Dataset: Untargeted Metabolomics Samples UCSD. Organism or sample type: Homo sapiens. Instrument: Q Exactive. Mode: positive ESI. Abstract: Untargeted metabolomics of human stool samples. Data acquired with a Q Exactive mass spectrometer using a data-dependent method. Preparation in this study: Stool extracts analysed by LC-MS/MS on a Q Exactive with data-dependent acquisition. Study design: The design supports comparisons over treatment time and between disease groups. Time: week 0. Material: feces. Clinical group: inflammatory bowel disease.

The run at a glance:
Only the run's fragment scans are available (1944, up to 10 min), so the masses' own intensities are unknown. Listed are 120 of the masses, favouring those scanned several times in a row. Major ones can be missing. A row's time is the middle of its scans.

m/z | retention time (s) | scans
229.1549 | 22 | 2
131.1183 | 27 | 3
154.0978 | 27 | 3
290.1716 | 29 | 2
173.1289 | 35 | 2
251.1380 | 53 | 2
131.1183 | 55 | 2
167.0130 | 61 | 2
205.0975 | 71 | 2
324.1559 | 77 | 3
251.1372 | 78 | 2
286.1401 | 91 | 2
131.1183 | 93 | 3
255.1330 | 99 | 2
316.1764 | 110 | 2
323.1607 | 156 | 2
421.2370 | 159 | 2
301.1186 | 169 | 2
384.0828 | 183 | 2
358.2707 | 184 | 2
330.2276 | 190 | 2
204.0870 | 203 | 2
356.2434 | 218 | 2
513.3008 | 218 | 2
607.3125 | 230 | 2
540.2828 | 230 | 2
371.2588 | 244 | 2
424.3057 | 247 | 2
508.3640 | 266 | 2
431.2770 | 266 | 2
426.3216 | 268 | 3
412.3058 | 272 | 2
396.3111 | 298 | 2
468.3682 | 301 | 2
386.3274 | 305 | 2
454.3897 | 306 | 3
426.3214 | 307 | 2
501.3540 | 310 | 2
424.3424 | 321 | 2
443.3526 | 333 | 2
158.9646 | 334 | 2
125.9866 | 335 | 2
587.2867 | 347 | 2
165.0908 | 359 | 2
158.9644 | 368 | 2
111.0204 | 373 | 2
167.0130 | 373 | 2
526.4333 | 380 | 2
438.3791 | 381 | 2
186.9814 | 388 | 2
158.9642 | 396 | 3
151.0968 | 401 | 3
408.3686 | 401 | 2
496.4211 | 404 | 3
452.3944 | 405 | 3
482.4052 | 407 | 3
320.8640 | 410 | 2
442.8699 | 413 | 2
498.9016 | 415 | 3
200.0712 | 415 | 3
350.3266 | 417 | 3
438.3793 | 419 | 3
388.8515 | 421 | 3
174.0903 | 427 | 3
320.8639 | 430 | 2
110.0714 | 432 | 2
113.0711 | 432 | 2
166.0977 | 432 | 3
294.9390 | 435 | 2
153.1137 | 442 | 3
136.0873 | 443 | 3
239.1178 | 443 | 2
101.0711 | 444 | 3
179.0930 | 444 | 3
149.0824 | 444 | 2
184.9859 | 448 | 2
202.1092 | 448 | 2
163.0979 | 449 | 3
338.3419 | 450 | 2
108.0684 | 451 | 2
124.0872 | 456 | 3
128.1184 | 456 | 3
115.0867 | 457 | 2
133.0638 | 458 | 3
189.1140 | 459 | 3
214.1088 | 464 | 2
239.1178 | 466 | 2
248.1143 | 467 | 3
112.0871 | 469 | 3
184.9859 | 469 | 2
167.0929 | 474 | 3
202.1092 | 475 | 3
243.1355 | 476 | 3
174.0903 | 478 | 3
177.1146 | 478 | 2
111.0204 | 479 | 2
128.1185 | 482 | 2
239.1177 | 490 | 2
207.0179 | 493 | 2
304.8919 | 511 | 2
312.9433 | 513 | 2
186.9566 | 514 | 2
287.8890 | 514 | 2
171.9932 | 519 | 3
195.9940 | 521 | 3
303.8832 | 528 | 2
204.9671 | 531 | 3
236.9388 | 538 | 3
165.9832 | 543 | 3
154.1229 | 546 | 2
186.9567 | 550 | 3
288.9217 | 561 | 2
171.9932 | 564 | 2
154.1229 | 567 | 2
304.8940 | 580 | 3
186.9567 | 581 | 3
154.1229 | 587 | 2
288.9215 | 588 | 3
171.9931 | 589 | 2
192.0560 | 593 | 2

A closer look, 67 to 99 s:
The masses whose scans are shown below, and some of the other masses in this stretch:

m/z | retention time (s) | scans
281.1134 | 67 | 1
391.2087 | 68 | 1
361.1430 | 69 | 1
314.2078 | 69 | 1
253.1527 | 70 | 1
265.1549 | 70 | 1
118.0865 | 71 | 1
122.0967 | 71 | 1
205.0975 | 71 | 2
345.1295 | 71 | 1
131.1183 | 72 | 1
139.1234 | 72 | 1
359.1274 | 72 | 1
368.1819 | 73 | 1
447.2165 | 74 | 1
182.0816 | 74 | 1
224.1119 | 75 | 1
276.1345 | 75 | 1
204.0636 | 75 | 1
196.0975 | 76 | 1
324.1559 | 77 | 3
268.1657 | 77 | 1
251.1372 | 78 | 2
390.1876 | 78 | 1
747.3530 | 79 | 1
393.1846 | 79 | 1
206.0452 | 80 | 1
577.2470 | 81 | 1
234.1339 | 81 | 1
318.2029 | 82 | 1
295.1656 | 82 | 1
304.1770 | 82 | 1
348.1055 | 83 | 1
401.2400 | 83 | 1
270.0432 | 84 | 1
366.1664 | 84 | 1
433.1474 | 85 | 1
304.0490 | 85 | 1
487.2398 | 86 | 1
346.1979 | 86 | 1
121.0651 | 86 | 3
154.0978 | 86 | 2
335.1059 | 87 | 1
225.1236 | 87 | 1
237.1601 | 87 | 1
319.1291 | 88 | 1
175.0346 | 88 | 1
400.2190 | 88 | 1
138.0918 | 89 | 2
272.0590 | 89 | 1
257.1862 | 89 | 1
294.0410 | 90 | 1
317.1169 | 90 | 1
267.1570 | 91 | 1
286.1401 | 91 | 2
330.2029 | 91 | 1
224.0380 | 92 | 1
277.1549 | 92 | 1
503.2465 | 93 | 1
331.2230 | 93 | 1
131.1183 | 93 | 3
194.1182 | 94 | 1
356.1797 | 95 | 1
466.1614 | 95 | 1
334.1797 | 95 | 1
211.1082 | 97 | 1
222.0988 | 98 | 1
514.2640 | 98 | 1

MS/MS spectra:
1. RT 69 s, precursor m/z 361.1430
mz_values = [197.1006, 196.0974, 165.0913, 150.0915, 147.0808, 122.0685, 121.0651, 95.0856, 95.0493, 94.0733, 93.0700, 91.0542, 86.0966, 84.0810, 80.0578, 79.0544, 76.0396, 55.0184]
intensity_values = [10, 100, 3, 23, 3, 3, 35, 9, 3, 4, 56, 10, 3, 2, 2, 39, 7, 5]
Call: By mass alone: 150.0915 C9H12NO+, 121.0651 C8H9O+, 95.0856 C7H11+, 93.0700 C7H9+, 91.0542 C7H7+, 79.0544 C6H7+, 76.0396 C2H6NO2+, 55.0184 C3H3O+. Candidate ion formulas, none certain: C15H25N2O6S+, score 0.41; C18H22ClN4O2+, score 0.27. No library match.

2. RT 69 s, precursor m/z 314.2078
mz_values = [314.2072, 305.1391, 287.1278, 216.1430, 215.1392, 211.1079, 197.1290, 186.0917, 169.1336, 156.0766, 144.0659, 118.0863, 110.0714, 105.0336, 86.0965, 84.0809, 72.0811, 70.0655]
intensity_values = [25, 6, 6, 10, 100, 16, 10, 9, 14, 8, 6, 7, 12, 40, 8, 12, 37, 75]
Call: [M+H]+ of C15H27N3O4; a weak lead is Val-Pro-Val, CC(C)C(N)C(=O)N1CCCC1C(=O)NC(C(=O)O)C(C)C or something close to it.
Fragment ions:
  70.0655 = C4H8N+
  72.0811 = C4H10N+
  84.0809 = C5H10N+
  86.0965 = C5H12N+
  105.0336 = C7H5O+
  110.0714 = C5H8N3+
  118.0863 = C5H12NO2+ (C10H16N2O2 lost)
  144.0659 = C6H10NO3+ (C9H18N2O lost)
  156.0766 = C6H10N3O2+ (C9H18O2 lost)
  169.1336 = C9H17N2O+ (C6H11NO3 lost)
  186.0917 = C12H12NO+
  197.1290 = C10H17N2O2+ (C5H11NO2 lost)
  211.1079 = C10H15N2O3+ (C5H13NO lost)
  215.1392 = C10H19N2O3+ (C5H9NO lost)
  314.2072 = precursor

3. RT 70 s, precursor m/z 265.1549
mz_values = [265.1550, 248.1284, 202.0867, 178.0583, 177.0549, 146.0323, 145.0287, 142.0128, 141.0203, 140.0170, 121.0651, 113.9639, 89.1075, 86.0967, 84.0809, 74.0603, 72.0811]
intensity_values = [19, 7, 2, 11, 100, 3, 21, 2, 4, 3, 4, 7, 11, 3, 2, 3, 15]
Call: Level 3: C14H20N2O3 | [M+H]+ | Feruloylputrescine or isomer | C(CCN)CNC(=O)C=Cc1ccc(O)c(OC)c1.
Fragment ions:
  72.0811 = C4H10N+ (C10H11NO3 lost)
  89.1075 = C4H13N2+ (C10H8O3 lost)
  145.0287 = C9H5O2+
  177.0549 = C10H9O3+ (C4H12N2 lost)
  248.1284 = C14H18NO3+ (NH3 lost)
  265.1550 = precursor

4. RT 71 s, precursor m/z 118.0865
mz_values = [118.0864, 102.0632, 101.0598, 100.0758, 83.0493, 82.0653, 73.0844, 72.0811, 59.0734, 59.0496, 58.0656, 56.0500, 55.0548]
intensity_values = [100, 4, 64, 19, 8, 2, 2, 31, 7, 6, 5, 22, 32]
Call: Formula C5H11NO2, ion [M+H]+. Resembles 5-aminopentanoate (NCCCCC(=O)O) but not peak for peak; possibly an isomer. Alternative with the same formula: 3-Amino-2,2-dimethylpropanoic acid (CC(C)(CN)C(=O)O).
Fragment ions:
  55.0548 = C4H7+ (CH5NO2 lost)
  56.0500 = C3H6N+ (C2H6O2 lost)
  58.0656 = C3H8N+ (C2H4O2 lost)
  59.0496 = C3H7O+ (C2H5NO lost)
  72.0811 = C4H10N+ (CH2O2 lost)
  82.0653 = C5H8N+ (2 H2O lost)
  83.0493 = C5H7O+ (H2O + NH3 lost)
  100.0758 = C5H10NO+ (H2O lost)
  101.0598 = C5H9O2+ (NH3 lost)
  118.0864 = precursor

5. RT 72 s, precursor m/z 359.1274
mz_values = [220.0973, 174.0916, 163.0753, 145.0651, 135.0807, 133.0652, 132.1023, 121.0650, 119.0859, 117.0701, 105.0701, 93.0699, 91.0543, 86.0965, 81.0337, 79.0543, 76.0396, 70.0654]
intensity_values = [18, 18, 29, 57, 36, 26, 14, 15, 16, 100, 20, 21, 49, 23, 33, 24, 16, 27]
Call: Candidate ion formulas, none certain: C15H23N2O6S+, score 0.56; C18H20ClN4O2+, score 0.13. Top candidate: [M+H]+ of C15H22N2O6S. Under C15H23N2O6S+: assigned ions: 220.0973 C12H14NO3+, 174.0916 C11H12NO+, 163.0753 C10H11O2+, 145.0651 C10H9O+, 135.0807 C9H11O+, 133.0652 C9H9O+, 132.1023 C6H14NO2+, 121.0650 C8H9O+, 119.0859 C9H11+, 117.0701 C9H9+, 105.0701 C8H9+, 93.0699 C7H9+, 91.0543 C7H7+, 86.0965 C5H12N+, 81.0337 C5H5O+, 79.0543 C6H7+, 76.0396 C2H6NO2+, 70.0654 C4H8N+. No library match.

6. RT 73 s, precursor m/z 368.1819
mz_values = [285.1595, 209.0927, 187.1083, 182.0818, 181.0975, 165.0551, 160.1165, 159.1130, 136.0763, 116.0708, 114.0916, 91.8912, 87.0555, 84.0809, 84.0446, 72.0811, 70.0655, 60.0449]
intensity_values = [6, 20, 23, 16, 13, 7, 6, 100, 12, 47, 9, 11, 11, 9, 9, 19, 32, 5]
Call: C17H26N3O6+; most likely C17H25N3O6 as [M+H]+. No structure assigned.
Fragment ions:
  60.0449 = C2H6NO+
  70.0655 = C4H8N+
  72.0811 = C4H10N+
  84.0446 = C4H6NO+
  84.0809 = C5H10N+
  87.0555 = C3H7N2O+
  114.0916 = C6H12NO+
  116.0708 = C5H10NO2+
  136.0763 = C8H10NO+
  159.1130 = C7H15N2O2+
  165.0551 = C9H9O3+
  181.0975 = C9H13N2O2+ (C8H13NO4 lost)
  182.0818 = C9H12NO3+ (C8H14N2O3 lost)
  187.1083 = C8H15N2O3+ (C9H11NO3 lost)
  209.0927 = C10H13N2O3+ (C7H13NO3 lost)
Candidates for C17H25N3O6 [M+H]+, with the chance of each:
  0.49 Ser-Val-Tyr, CC(C)C(NC(=O)C(N)CO)C(=O)NC(Cc1ccc(O)cc1)C(=O)O
  0.51 none of these

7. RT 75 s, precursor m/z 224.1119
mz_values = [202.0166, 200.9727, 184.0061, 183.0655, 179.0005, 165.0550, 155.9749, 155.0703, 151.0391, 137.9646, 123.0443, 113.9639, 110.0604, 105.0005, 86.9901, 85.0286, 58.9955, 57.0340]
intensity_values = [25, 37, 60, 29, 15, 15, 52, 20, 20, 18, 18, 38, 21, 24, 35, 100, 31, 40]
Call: Best ion formula, uncertain: C8H18NO6+. The call may need more than this one scan. Some main peaks are unassigned, so the spectrum may be mixed.

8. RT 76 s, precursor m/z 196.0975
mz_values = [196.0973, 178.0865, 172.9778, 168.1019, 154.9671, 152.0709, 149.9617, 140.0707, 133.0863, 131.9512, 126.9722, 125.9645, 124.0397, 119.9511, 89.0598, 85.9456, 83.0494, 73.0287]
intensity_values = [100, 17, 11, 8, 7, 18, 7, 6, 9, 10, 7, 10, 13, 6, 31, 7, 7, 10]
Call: Best ion formula, uncertain: C10H14NO3+.
Fragment ions:
  73.0287 = C3H5O2+ (C7H9NO lost)
  83.0494 = C5H7O+ (C5H7NO2 lost)
  89.0598 = C4H9O2+ (C6H5NO lost)
  124.0397 = C6H6NO2+ (C4H8O lost)
  140.0707 = C7H10NO2+ (C3H4O lost)
  152.0709 = C8H10NO2+ (C2H4O lost)
  168.1019 = C9H14NO2+ (CO lost)
  178.0865 = C10H12NO2+ (H2O lost)
  196.0973 = precursor

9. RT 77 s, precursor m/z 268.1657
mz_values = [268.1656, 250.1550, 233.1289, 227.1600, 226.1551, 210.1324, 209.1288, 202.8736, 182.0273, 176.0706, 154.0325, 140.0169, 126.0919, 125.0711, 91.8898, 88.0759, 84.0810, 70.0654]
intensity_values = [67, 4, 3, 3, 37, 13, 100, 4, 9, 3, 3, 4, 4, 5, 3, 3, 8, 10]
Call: C13H22N3O3+; most likely C13H21N3O3 as [M+H]+. No structure assigned.
Fragment ions:
  70.0654 = C4H8N+ (C9H14N2O3 lost)
  84.0810 = C5H10N+ (C8H12N2O3 lost)
  125.0711 = C6H9N2O+ (C7H13NO2 lost)
  126.0919 = C7H12NO+ (C6H10N2O2 lost)
  209.1288 = C11H17N2O2+ (C2H5NO lost)
  226.1551 = C11H20N3O2+ (C2H2O lost)
  268.1656 = precursor
Candidates for C13H21N3O3 [M+H]+, with the chance of each:
  0.21 CC(=O)NCCCCC1NC(=O)C2CCCN2C1=O (in silico)
  0.79 none of these

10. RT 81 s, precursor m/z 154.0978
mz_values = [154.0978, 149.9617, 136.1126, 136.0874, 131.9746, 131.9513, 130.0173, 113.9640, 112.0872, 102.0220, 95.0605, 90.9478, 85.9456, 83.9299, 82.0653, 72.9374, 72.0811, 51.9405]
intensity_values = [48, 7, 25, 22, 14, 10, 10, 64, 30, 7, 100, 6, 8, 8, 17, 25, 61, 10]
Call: [M+H]+ of C7H11N3O; a weak lead is N-Acetylhistamine, CC(=O)NCCc1c[nH]cn1 or something close to it.
Fragment ions:
  72.0811 = C4H10N+ (C3H2N2O lost)
  82.0653 = C5H8N+ (C2H4N2O lost)
  95.0605 = C5H7N2+ (C2H5NO lost)
  112.0872 = C5H10N3+ (C2H2O lost)
  136.0874 = C7H10N3+ (H2O lost)
  154.0978 = precursor
Candidates for C7H11N3O [M+H]+, with the chance of each:
  0.34 N-Acetylhistamine, CC(=O)NCCc1c[nH]cn1
  0.66 none of these

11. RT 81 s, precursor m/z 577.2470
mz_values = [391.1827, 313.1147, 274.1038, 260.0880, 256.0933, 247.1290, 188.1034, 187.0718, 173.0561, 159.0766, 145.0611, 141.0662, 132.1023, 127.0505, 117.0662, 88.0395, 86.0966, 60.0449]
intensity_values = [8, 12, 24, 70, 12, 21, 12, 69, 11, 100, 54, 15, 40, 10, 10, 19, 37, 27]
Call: C22H37N6O12+; most likely C22H36N6O12 as [M+H]+. No structure assigned.
Fragment ions:
  60.0449 = C2H6NO+
  86.0966 = C5H12N+
  88.0395 = C3H6NO2+
  117.0662 = C4H9N2O2+
  127.0505 = C5H7N2O2+
  132.1023 = C6H14NO2+
  141.0662 = C6H9N2O2+
  145.0611 = C5H9N2O3+
  159.0766 = C6H11N2O3+
  173.0561 = C6H9N2O4+
  187.0718 = C7H11N2O4+
  188.1034 = C7H14N3O3+
  247.1290 = C10H19N2O5+
  256.0933 = C10H14N3O5+
  260.0880 = C9H14N3O6+
  274.1038 = C10H16N3O6+

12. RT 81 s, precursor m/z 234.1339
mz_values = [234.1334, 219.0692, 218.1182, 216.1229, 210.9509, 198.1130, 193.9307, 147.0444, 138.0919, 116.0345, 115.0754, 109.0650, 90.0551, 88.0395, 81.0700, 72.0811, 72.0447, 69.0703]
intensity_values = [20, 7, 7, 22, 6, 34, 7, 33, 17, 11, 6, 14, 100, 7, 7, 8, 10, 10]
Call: C10H20NO5+; most likely C10H19NO5 as [M+H]+. No structure assigned.
Fragment ions:
  69.0703 = C5H9+ (C5H11NO5 lost)
  72.0447 = C3H6NO+ (C7H14O4 lost)
  72.0811 = C4H10N+ (C6H10O5 lost)
  81.0700 = C6H9+ (C4H11NO5 lost)
  88.0395 = C3H6NO2+ (C7H14O3 lost)
  90.0551 = C3H8NO2+ (C7H12O3 lost)
  109.0650 = C7H9O+
  115.0754 = C6H11O2+ (C4H9NO3 lost)
  116.0345 = C4H6NO3+ (C6H14O2 lost)
  138.0919 = C8H12NO+
  198.1130 = C10H16NO3+ (2 H2O lost)
  216.1229 = C10H18NO4+ (H2O lost)
  234.1334 = precursor
Candidates for C10H19NO5 [M+H]+, with the chance of each:
  0.48 CC(O)C(C)(C)C(O)C(=O)NCCC(=O)O
  0.52 none of these

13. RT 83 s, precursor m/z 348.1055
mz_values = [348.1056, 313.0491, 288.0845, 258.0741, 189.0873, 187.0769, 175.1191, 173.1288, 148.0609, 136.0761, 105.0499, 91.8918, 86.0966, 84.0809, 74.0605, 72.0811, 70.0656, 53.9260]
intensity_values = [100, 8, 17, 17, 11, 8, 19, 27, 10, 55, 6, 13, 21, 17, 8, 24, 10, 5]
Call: C15H19NNaO7+; most likely C15H19NO7 as [M+Na]+. No structure assigned. This scan alone may not settle the call.
Fragment ions:
  70.0656 = C4H8N+
  72.0811 = C4H10N+
  74.0605 = C3H8NO+
  84.0809 = C5H10N+
  86.0966 = C5H12N+
  136.0761 = C8H10NO+
  148.0609 = C5H10NO4+
  258.0741 = C12H13NNaO4+ (C3H6O3 lost)
  288.0845 = C13H15NNaO5+ (C2H4O2 lost)
  348.1056 = precursor

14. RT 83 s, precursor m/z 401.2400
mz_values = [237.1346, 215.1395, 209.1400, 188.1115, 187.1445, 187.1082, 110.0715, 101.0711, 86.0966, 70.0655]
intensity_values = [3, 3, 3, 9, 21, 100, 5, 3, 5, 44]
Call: C18H33N4O6+; most likely C18H32N4O6 as [M+H]+. No structure assigned.
Fragment ions:
  70.0655 = C4H8N+
  86.0966 = C5H12N+
  110.0715 = C5H8N3+
  187.1082 = C8H15N2O3+
  187.1445 = C9H19N2O2+
Candidates for C18H32N4O6 [M+H]+, with the chance of each:
  0.08 CCC(C)C(NC(=O)C(N)C(C)O)C(=O)N1CCCC1C(=O)NC(C)C(=O)O (in silico)
  0.06 CC(C)CC(NC(=O)C(N)C(C)O)C(=O)N1CCCC1C(=O)NC(C)C(=O)O (in silico)
  0.86 none of these

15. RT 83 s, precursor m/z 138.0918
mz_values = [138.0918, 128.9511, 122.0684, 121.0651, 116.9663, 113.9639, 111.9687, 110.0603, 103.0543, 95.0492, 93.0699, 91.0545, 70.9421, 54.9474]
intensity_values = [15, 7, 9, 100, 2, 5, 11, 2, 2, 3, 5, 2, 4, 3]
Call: The ion is C8H12NO+.
Fragment ions:
  93.0699 = C7H9+ (CH3NO lost)
  121.0651 = C8H9O+ (NH3 lost)
  138.0918 = precursor

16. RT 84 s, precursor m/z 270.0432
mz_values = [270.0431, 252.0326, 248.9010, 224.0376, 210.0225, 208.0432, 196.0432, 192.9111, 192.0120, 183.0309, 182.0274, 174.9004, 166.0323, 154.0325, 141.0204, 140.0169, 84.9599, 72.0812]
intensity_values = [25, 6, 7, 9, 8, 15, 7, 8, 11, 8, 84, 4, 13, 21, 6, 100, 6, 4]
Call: The ion is C11H12NO5S+.
Fragment ions:
  140.0169 = C6H6NOS+ (C5H6O4 lost)
  154.0325 = C7H8NOS+ (C4H4O4 lost)
  166.0323 = C8H8NOS+ (C3H4O4 lost)
  182.0274 = C8H8NO2S+ (C3H4O3 lost)
  192.0120 = C9H6NO2S+ (C2H6O3 lost)
  196.0432 = C9H10NO2S+ (C2H2O3 lost)
  208.0432 = C10H10NO2S+ (CH2O3 lost)
  210.0225 = C9H8NO3S+ (C2H4O2 lost)
  224.0376 = C10H10NO3S+ (CH2O2 lost)
  252.0326 = C11H10NO4S+ (H2O lost)
  270.0431 = precursor

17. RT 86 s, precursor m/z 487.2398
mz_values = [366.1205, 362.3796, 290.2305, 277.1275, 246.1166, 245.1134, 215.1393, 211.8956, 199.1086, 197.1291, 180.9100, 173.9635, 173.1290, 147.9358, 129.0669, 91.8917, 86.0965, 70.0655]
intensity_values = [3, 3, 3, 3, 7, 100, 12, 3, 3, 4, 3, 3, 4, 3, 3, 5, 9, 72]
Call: C21H35N4O9+; most likely C21H34N4O9 as [M+H]+. No structure assigned.
Fragment ions:
  70.0655 = C4H8N+
  86.0965 = C5H12N+
  215.1393 = C10H19N2O3+
  245.1134 = C10H17N2O5+
Candidates for C21H34N4O9 [M+H]+, with the chance of each:
  0.07 CC(C)CC(N)C(=O)NC(CCC(=O)O)C(=O)N1CCCC1C(=O)NC(CCC(=O)O)C(=O)O (in silico)
  0.05 CCC(C)C(N)C(=O)NC(CCC(=O)O)C(=O)N1CCCC1C(=O)NC(CCC(=O)O)C(=O)O (in silico)
  0.88 none of these

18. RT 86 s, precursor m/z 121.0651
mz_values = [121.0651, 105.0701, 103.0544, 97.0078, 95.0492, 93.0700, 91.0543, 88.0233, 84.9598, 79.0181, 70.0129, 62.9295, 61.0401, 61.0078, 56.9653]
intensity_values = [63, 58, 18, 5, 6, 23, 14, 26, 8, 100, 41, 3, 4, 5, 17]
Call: The ion is C8H9O+. May be an in-source fragment.
Fragment ions:
  79.0181 = C5H3O+ (C3H6 lost)
  91.0543 = C7H7+ (CH2O lost)
  93.0700 = C7H9+ (CO lost)
  95.0492 = C6H7O+ (C2H2 lost)
  103.0544 = C8H7+ (H2O lost)
  121.0651 = precursor

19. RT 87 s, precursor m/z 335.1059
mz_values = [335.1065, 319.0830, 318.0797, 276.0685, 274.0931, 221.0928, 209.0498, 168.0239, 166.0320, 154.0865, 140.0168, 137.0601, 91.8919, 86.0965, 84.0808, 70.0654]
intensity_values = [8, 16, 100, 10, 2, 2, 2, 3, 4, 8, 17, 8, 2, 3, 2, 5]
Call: The ion is C16H19N2O4S+.
Fragment ions:
  70.0654 = C4H8N+
  137.0601 = C8H9O2+ (C8H10N2O2S lost)
  140.0168 = C6H6NOS+ (C10H13NO3 lost)
  154.0865 = C8H12NO2+ (C8H7NO2S lost)
  166.0320 = C8H8NOS+ (C8H11NO3 lost)
  276.0685 = C14H14NO3S+ (C2H5NO lost)
  318.0797 = C16H16NO4S+ (NH3 lost)
  335.1065 = precursor

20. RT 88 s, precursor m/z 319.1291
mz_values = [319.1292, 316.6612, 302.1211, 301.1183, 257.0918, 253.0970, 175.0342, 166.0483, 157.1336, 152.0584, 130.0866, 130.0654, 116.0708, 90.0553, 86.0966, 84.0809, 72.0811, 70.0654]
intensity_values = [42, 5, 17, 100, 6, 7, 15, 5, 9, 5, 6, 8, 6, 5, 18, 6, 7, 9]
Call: Best ion formula, uncertain: C16H19N2O5+.
Fragment ions:
  70.0654 = C4H8N+
  72.0811 = C4H10N+
  84.0809 = C5H10N+
  86.0966 = C5H12N+
  90.0553 = C3H8NO2+
  116.0708 = C5H10NO2+
  130.0654 = C9H8N+ (C7H11NO5 lost)
  130.0866 = C6H12NO2+ (C10H7NO3 lost)
  253.0970 = C15H13N2O2+
  257.0918 = C14H13N2O3+ (C2H6O2 lost)
  301.1183 = C16H17N2O4+ (H2O lost)
  319.1292 = precursor
Candidates for C16H18N2O5 [M+H]+, with the chance of each:
  0.06 OCc1cc2c([nH]c3ccccc32)c(C(O)C(O)C(O)CO)n1
  0.05 1-(1H-perimidin-2-yl)pentane-1,2,3,4,5-pentol, OCC(O)C(O)C(O)C(O)C1=Nc2cccc3cccc(c23)N1
  0.89 none of these

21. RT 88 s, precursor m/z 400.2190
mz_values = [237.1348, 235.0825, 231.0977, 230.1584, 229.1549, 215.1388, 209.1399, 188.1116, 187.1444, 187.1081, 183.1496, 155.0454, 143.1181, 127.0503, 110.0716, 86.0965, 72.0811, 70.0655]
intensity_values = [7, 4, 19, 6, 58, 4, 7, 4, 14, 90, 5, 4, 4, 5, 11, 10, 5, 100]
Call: C17H30N5O6+; most likely C17H29N5O6 as [M+H]+. No structure assigned. This scan alone may not settle the call.
Fragment ions:
  70.0655 = C4H8N+
  72.0811 = C4H10N+
  86.0965 = C5H12N+
  110.0716 = C5H8N3+
  127.0503 = C5H7N2O2+
  143.1181 = C7H15N2O+
  183.1496 = C10H19N2O+
  187.1081 = C8H15N2O3+
  187.1444 = C9H19N2O2+
  209.1399 = C10H17N4O+ (C7H13NO5 lost)
  229.1549 = C11H21N2O3+ (C6H9N3O3 lost)
  231.0977 = C9H15N2O5+ (C8H15N3O lost)

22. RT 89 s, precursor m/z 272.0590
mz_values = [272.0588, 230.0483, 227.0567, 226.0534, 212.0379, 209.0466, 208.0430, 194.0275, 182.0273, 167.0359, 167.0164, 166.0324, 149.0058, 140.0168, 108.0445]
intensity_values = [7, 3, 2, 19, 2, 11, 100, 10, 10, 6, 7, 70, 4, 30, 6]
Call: C11H14NO5S+; most likely C11H13NO5S as [M+H]+. No structure assigned.
Fragment ions:
  108.0445 = C6H6NO+ (C5H8O4S lost)
  140.0168 = C6H6NOS+ (C5H8O4 lost)
  166.0324 = C8H8NOS+ (C3H6O4 lost)
  167.0164 = C8H7O2S+ (C3H7NO3 lost)
  182.0273 = C8H8NO2S+ (C3H6O3 lost)
  194.0275 = C9H8NO2S+ (C2H6O3 lost)
  208.0430 = C10H10NO2S+ (CH2O2 + H2O lost)
  226.0534 = C10H12NO3S+ (CH2O2 lost)
  272.0588 = precursor
Candidates for C11H13NO5S [M+H]+, with the chance of each:
  0.22 CC(=O)Nc1ccc(O)c(SCC(O)C(=O)O)c1 (in silico)
  0.78 none of these

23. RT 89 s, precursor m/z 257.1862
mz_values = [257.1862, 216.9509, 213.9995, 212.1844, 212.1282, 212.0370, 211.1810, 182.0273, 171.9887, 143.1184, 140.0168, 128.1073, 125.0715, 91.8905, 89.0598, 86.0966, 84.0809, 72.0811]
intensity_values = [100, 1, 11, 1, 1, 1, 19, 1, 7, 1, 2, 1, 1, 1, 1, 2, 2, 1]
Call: Best ion formula, uncertain: C13H25N2O3+. Class: Carboxylic acids and derivatives.
Fragment ions:
  72.0811 = C4H10N+ (C9H15NO3 lost)
  84.0809 = C5H10N+ (C8H15NO3 lost)
  86.0966 = C5H12N+ (C8H13NO3 lost)
  128.1073 = C7H14NO+ (C6H11NO2 lost)
  211.1810 = C12H23N2O+ (CH2O2 lost)
  257.1862 = precursor

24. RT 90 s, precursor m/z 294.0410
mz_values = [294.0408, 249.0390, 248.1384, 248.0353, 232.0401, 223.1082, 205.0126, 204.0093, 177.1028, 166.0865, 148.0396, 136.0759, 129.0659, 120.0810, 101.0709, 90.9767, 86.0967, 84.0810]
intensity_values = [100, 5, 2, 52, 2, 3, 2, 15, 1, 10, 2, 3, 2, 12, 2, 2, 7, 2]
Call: Comes out with scan 22, and together they fit one molecule, C11H13NO5S, as [M+H]+ there and [M+Na]+ here. The ion is then C11H13NNaO5S+.
Fragment ions:
  120.0810 = C8H10N+ (C3H3NaO5S lost)
  136.0759 = C8H10NO+ (C3H3NaO4S lost)
  166.0865 = C9H12NO2+ (C2HNaO3S lost)
  204.0093 = C8H7NNaO2S+ (C3H6O3 lost)
  232.0401 = C10H11NNaO2S+ (CH2O3 lost)
  248.0353 = C10H11NNaO3S+ (CH2O2 lost)
  294.0408 = precursor

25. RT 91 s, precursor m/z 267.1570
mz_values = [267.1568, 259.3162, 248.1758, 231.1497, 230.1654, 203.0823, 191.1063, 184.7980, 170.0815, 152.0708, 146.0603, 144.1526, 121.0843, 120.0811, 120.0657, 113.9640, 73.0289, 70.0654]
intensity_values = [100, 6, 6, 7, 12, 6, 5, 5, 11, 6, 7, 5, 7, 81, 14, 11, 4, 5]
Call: By mass alone: 120.0811 C8H10N+, 120.0657 C4H10NO3+, 73.0289 C3H5O2+, 70.0654 C4H8N+. Formula: undetermined. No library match.

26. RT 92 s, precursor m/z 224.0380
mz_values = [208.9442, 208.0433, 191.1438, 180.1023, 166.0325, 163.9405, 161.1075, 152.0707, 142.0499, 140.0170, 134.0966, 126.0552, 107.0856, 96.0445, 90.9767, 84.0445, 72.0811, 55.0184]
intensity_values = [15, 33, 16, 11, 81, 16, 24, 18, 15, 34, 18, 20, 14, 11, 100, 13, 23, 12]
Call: By mass alone: 152.0707 C8H10NO2+, 126.0552 C6H8NO2+, 96.0445 C5H6NO+, 84.0445 C4H6NO+, 55.0184 C3H3O+. Formula: undetermined. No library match.

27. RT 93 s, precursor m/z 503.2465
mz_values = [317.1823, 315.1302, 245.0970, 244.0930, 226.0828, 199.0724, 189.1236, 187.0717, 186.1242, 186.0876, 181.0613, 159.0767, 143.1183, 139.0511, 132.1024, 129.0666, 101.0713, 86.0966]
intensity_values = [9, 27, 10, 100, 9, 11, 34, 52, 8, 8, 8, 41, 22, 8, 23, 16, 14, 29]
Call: C20H35N6O9+; most likely C20H34N6O9 as [M+H]+. No structure assigned.
Fragment ions:
  86.0966 = C5H12N+
  101.0713 = C4H9N2O+
  129.0666 = C5H9N2O2+
  132.1024 = C6H14NO2+
  139.0511 = C6H7N2O2+
  143.1183 = C7H15N2O+
  159.0767 = C6H11N2O3+
  181.0613 = C8H9N2O3+
  186.0876 = C7H12N3O3+
  186.1242 = C8H16N3O2+
  187.0717 = C7H11N2O4+
  189.1236 = C8H17N2O3+
  226.0828 = C9H12N3O4+
  244.0930 = C9H14N3O5+
  315.1302 = C12H19N4O6+ (C8H16N2O3 lost)
  317.1823 = C13H25N4O5+ (C7H10N2O4 lost)

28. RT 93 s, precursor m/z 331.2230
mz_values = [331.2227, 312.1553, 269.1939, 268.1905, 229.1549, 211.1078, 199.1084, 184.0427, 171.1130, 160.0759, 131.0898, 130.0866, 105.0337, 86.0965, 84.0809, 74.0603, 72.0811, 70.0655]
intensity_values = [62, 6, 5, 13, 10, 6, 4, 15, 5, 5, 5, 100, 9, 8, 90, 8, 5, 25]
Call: C16H31N2O5+; most likely C16H30N2O5 as [M+H]+. No structure assigned. Class: Carboxylic acids and derivatives.
Fragment ions:
  70.0655 = C4H8N+
  72.0811 = C4H10N+
  74.0603 = C3H8NO+
  84.0809 = C5H10N+
  86.0965 = C5H12N+
  105.0337 = C7H5O+
  130.0866 = C6H12NO2+
  160.0759 = C10H10NO+
  171.1130 = C8H15N2O2+ (C8H16O3 lost)
  199.1084 = C9H15N2O3+ (C7H16O2 lost)
  229.1549 = C11H21N2O3+ (C5H10O2 lost)
  268.1905 = C15H26NO3+ (CH5NO2 lost)
  331.2227 = precursor

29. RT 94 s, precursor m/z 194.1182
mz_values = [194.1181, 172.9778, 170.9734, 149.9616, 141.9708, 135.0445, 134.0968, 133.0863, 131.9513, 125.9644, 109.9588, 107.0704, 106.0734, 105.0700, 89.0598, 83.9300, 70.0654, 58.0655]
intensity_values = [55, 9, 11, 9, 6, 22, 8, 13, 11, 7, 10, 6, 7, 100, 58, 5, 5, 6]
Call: The ion is C11H16NO2+.
Fragment ions:
  58.0655 = C3H8N+ (C8H8O2 lost)
  70.0654 = C4H8N+ (C7H8O2 lost)
  105.0700 = C8H9+ (C3H7NO2 lost)
  134.0968 = C9H12N+ (C2H4O2 lost)
  135.0445 = C8H7O2+ (C3H9N lost)
  194.1181 = precursor

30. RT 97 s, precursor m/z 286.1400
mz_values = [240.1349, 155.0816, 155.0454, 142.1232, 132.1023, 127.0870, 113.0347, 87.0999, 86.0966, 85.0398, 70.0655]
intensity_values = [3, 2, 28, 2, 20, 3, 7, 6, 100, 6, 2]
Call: C12H20N3O5+; most likely C12H19N3O5 as [M+H]+. No structure assigned. Class: Carboxylic acids and derivatives.
Fragment ions:
  85.0398 = C3H5N2O+
  86.0966 = C5H12N+
  113.0347 = C4H5N2O2+ (C8H15NO3 lost)
  132.1023 = C6H14NO2+ (C6H6N2O3 lost)
  155.0454 = C6H7N2O3+ (C6H13NO2 lost)
Candidates for C12H19N3O5 [M+H]+, with the chance of each:
  0.26 CC(C)CC(NC(=O)CCC1NC(=O)NC1=O)C(=O)O
  0.74 none of these

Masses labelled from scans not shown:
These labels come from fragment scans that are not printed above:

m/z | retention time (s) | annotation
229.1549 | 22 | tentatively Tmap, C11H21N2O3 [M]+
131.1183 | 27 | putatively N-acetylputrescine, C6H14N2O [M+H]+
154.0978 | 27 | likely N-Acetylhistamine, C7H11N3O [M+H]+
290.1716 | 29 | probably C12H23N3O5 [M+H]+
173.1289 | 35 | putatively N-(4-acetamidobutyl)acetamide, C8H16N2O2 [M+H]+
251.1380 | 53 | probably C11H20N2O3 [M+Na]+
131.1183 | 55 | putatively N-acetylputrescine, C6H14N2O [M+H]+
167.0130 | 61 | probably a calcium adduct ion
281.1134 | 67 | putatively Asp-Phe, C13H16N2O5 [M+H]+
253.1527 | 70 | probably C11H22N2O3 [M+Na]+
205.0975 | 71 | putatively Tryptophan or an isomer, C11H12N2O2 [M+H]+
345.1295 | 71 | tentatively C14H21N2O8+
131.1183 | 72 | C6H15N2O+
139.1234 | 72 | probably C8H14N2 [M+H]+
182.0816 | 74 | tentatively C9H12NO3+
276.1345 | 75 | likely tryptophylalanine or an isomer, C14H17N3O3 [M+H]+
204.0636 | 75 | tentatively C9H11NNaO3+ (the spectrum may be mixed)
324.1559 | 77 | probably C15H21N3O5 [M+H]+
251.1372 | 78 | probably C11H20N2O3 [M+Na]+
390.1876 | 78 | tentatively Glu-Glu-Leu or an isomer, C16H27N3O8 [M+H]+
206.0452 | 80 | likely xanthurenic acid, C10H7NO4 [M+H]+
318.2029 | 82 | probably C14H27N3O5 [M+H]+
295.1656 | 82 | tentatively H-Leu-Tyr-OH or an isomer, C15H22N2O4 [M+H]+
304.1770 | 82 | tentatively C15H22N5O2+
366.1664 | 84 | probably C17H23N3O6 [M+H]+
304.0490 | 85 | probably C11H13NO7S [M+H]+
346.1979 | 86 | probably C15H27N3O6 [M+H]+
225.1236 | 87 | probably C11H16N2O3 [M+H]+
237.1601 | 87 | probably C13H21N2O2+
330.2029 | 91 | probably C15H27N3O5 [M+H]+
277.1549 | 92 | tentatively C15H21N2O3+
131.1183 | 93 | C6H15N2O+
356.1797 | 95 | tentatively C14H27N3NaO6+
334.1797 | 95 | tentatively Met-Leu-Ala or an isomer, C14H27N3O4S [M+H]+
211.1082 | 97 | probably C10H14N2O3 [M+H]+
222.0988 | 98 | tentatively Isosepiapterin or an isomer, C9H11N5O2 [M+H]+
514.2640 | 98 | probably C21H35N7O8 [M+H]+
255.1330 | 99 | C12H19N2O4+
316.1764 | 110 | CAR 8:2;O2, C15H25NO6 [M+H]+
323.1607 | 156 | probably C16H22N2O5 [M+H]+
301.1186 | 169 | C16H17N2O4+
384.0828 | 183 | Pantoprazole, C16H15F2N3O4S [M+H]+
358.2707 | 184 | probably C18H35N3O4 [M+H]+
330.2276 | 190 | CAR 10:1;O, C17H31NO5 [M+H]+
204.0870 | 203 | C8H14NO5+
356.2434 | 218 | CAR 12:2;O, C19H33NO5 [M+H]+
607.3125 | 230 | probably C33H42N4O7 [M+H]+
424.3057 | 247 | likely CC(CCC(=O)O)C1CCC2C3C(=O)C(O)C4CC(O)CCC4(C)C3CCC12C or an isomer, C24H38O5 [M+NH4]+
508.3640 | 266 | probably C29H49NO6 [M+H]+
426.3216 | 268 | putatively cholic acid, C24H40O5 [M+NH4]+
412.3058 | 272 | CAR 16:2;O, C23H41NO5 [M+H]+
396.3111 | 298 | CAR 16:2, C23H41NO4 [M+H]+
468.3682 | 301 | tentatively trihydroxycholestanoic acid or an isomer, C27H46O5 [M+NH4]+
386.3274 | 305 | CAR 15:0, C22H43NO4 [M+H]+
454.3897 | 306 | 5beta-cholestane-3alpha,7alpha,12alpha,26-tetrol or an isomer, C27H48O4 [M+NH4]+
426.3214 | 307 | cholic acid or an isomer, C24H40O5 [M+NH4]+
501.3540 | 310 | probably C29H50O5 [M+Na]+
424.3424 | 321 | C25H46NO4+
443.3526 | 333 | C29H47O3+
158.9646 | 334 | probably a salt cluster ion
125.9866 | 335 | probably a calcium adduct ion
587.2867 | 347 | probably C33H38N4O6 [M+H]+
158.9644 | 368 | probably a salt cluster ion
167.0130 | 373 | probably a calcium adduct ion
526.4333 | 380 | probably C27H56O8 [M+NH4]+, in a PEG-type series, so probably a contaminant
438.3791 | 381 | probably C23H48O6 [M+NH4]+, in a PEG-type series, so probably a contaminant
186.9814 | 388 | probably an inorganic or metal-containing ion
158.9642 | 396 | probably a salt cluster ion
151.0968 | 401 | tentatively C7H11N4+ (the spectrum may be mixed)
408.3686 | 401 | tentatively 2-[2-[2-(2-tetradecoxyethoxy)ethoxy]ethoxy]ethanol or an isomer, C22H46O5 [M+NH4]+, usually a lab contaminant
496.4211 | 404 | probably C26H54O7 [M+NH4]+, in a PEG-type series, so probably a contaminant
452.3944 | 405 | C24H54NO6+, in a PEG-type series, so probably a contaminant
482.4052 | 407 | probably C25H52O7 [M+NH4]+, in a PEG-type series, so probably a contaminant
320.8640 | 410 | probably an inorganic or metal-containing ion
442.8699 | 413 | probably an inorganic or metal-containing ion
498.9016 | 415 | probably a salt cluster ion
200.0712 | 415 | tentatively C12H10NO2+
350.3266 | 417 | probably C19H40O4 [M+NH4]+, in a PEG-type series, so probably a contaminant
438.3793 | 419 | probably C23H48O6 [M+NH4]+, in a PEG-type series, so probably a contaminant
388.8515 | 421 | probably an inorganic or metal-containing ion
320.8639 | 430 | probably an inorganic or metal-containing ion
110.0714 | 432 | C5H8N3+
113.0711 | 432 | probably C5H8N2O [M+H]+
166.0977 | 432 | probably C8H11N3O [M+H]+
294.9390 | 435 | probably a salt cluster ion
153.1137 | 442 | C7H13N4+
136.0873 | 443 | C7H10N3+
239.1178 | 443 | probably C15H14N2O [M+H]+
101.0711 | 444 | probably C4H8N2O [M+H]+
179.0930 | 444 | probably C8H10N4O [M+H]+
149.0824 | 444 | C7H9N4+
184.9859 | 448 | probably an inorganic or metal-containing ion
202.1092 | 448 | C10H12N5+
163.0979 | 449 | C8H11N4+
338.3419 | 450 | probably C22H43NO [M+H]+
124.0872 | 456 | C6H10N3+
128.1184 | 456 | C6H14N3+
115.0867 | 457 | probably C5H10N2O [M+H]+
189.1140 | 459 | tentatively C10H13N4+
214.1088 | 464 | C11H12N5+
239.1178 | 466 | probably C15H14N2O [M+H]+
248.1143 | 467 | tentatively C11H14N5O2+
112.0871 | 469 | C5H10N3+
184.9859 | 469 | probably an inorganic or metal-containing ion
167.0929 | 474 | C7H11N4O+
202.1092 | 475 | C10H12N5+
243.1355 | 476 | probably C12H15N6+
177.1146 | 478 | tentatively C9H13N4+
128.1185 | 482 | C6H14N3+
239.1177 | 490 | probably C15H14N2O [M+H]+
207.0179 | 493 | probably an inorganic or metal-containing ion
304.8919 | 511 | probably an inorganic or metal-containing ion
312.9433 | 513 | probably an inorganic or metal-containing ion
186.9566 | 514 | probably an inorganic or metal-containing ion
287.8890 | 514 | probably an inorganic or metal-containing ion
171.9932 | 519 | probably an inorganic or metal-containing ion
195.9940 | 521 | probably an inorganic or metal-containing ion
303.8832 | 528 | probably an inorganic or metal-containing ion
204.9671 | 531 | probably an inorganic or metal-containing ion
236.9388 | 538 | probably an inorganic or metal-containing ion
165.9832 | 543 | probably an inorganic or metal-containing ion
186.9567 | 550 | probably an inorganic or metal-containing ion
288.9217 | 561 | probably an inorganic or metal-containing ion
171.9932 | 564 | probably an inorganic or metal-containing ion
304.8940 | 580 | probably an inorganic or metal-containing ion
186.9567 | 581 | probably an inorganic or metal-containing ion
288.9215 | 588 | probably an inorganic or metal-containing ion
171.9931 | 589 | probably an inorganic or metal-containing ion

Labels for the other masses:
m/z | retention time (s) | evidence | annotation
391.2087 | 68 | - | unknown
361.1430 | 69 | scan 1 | unknown
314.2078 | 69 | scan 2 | tentatively Val-Pro-Val or an isomer, C15H27N3O4 [M+H]+
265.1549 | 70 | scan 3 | tentatively Feruloylputrescine or an isomer, C14H20N2O3 [M+H]+
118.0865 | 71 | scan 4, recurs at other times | tentatively 5-aminopentanoate or an isomer, C5H11NO2 [M+H]+ (perhaps background, or a peak's tail)
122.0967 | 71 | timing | probably [M+H-NH3]+ of the molecule that gives 139.1234 (C8H14N2)
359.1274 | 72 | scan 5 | unknown
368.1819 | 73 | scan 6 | probably C17H25N3O6 [M+H]+
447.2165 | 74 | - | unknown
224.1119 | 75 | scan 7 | tentatively C8H18NO6+ (the spectrum may be mixed)
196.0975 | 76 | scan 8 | tentatively C10H14NO3+
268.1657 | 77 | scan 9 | probably C13H21N3O3 [M+H]+
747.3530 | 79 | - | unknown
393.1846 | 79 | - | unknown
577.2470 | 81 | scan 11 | probably C22H36N6O12 [M+H]+
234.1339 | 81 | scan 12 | probably C10H19NO5 [M+H]+
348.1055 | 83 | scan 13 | probably C15H19NO7 [M+Na]+
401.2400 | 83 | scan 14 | probably C18H32N4O6 [M+H]+
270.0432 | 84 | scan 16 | C11H12NO5S+
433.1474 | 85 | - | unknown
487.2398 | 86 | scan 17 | probably C21H34N4O9 [M+H]+
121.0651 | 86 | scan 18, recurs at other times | C8H9O+ (perhaps background, or a peak's tail)
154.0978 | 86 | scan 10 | tentatively N-Acetylhistamine or an isomer, C7H11N3O [M+H]+
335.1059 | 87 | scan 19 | C16H19N2O4S+
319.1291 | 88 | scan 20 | tentatively C16H19N2O5+
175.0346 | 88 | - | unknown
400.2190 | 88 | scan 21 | probably C17H29N5O6 [M+H]+
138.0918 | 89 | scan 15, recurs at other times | C8H12NO+ (perhaps background, or a peak's tail)
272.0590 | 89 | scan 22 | probably C11H13NO5S [M+H]+
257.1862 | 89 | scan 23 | tentatively C13H25N2O3+
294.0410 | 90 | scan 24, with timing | probably [M+Na]+ of the molecule that gives 272.0590 (C11H13NO5S)
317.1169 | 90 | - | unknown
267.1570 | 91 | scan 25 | unknown
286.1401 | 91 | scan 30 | probably C12H19N3O5 [M+H]+
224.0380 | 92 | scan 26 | unknown
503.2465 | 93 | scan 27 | probably C20H34N6O9 [M+H]+
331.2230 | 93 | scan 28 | probably C16H30N2O5 [M+H]+
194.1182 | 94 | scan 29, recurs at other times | C11H16NO2+ (perhaps background, or a peak's tail)
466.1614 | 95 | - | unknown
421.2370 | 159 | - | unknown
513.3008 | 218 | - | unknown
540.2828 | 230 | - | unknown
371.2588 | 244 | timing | probably [M+H-2H2O]+ of the molecule that gives 424.3057 (C24H38O5)
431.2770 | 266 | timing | probably [M+Na]+ of the molecule that gives 426.3216 (putatively cholic acid)
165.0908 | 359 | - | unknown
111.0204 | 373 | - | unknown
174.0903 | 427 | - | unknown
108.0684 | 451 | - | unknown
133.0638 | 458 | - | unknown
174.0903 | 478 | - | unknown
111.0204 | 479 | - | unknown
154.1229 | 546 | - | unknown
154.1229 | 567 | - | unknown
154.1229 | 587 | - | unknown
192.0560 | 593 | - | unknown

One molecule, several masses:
- At 72 s, 2 masses probably come from one molecule, C8H14N2: 139.1234 [M+H]+ and 122.0967 [M+H-NH3]+.
- At 89 s, 2 masses probably come from one molecule, C11H13NO5S: 272.0590 [M+H]+ and 294.0410 [M+Na]+.
- At 247 s, 2 masses probably come from one molecule, likely CC(CCC(=O)O)C1CCC2C3C(=O)C(O)C4CC(O)CCC4(C)C3CCC12C or an isomer (C24H38O5): 424.3057 [M+NH4]+ and 371.2588 [M+H-2H2O]+.
- At 268 s, 2 masses probably come from one molecule, putatively cholic acid (C24H40O5): 426.3216 [M+NH4]+ and 431.2770 [M+Na]+.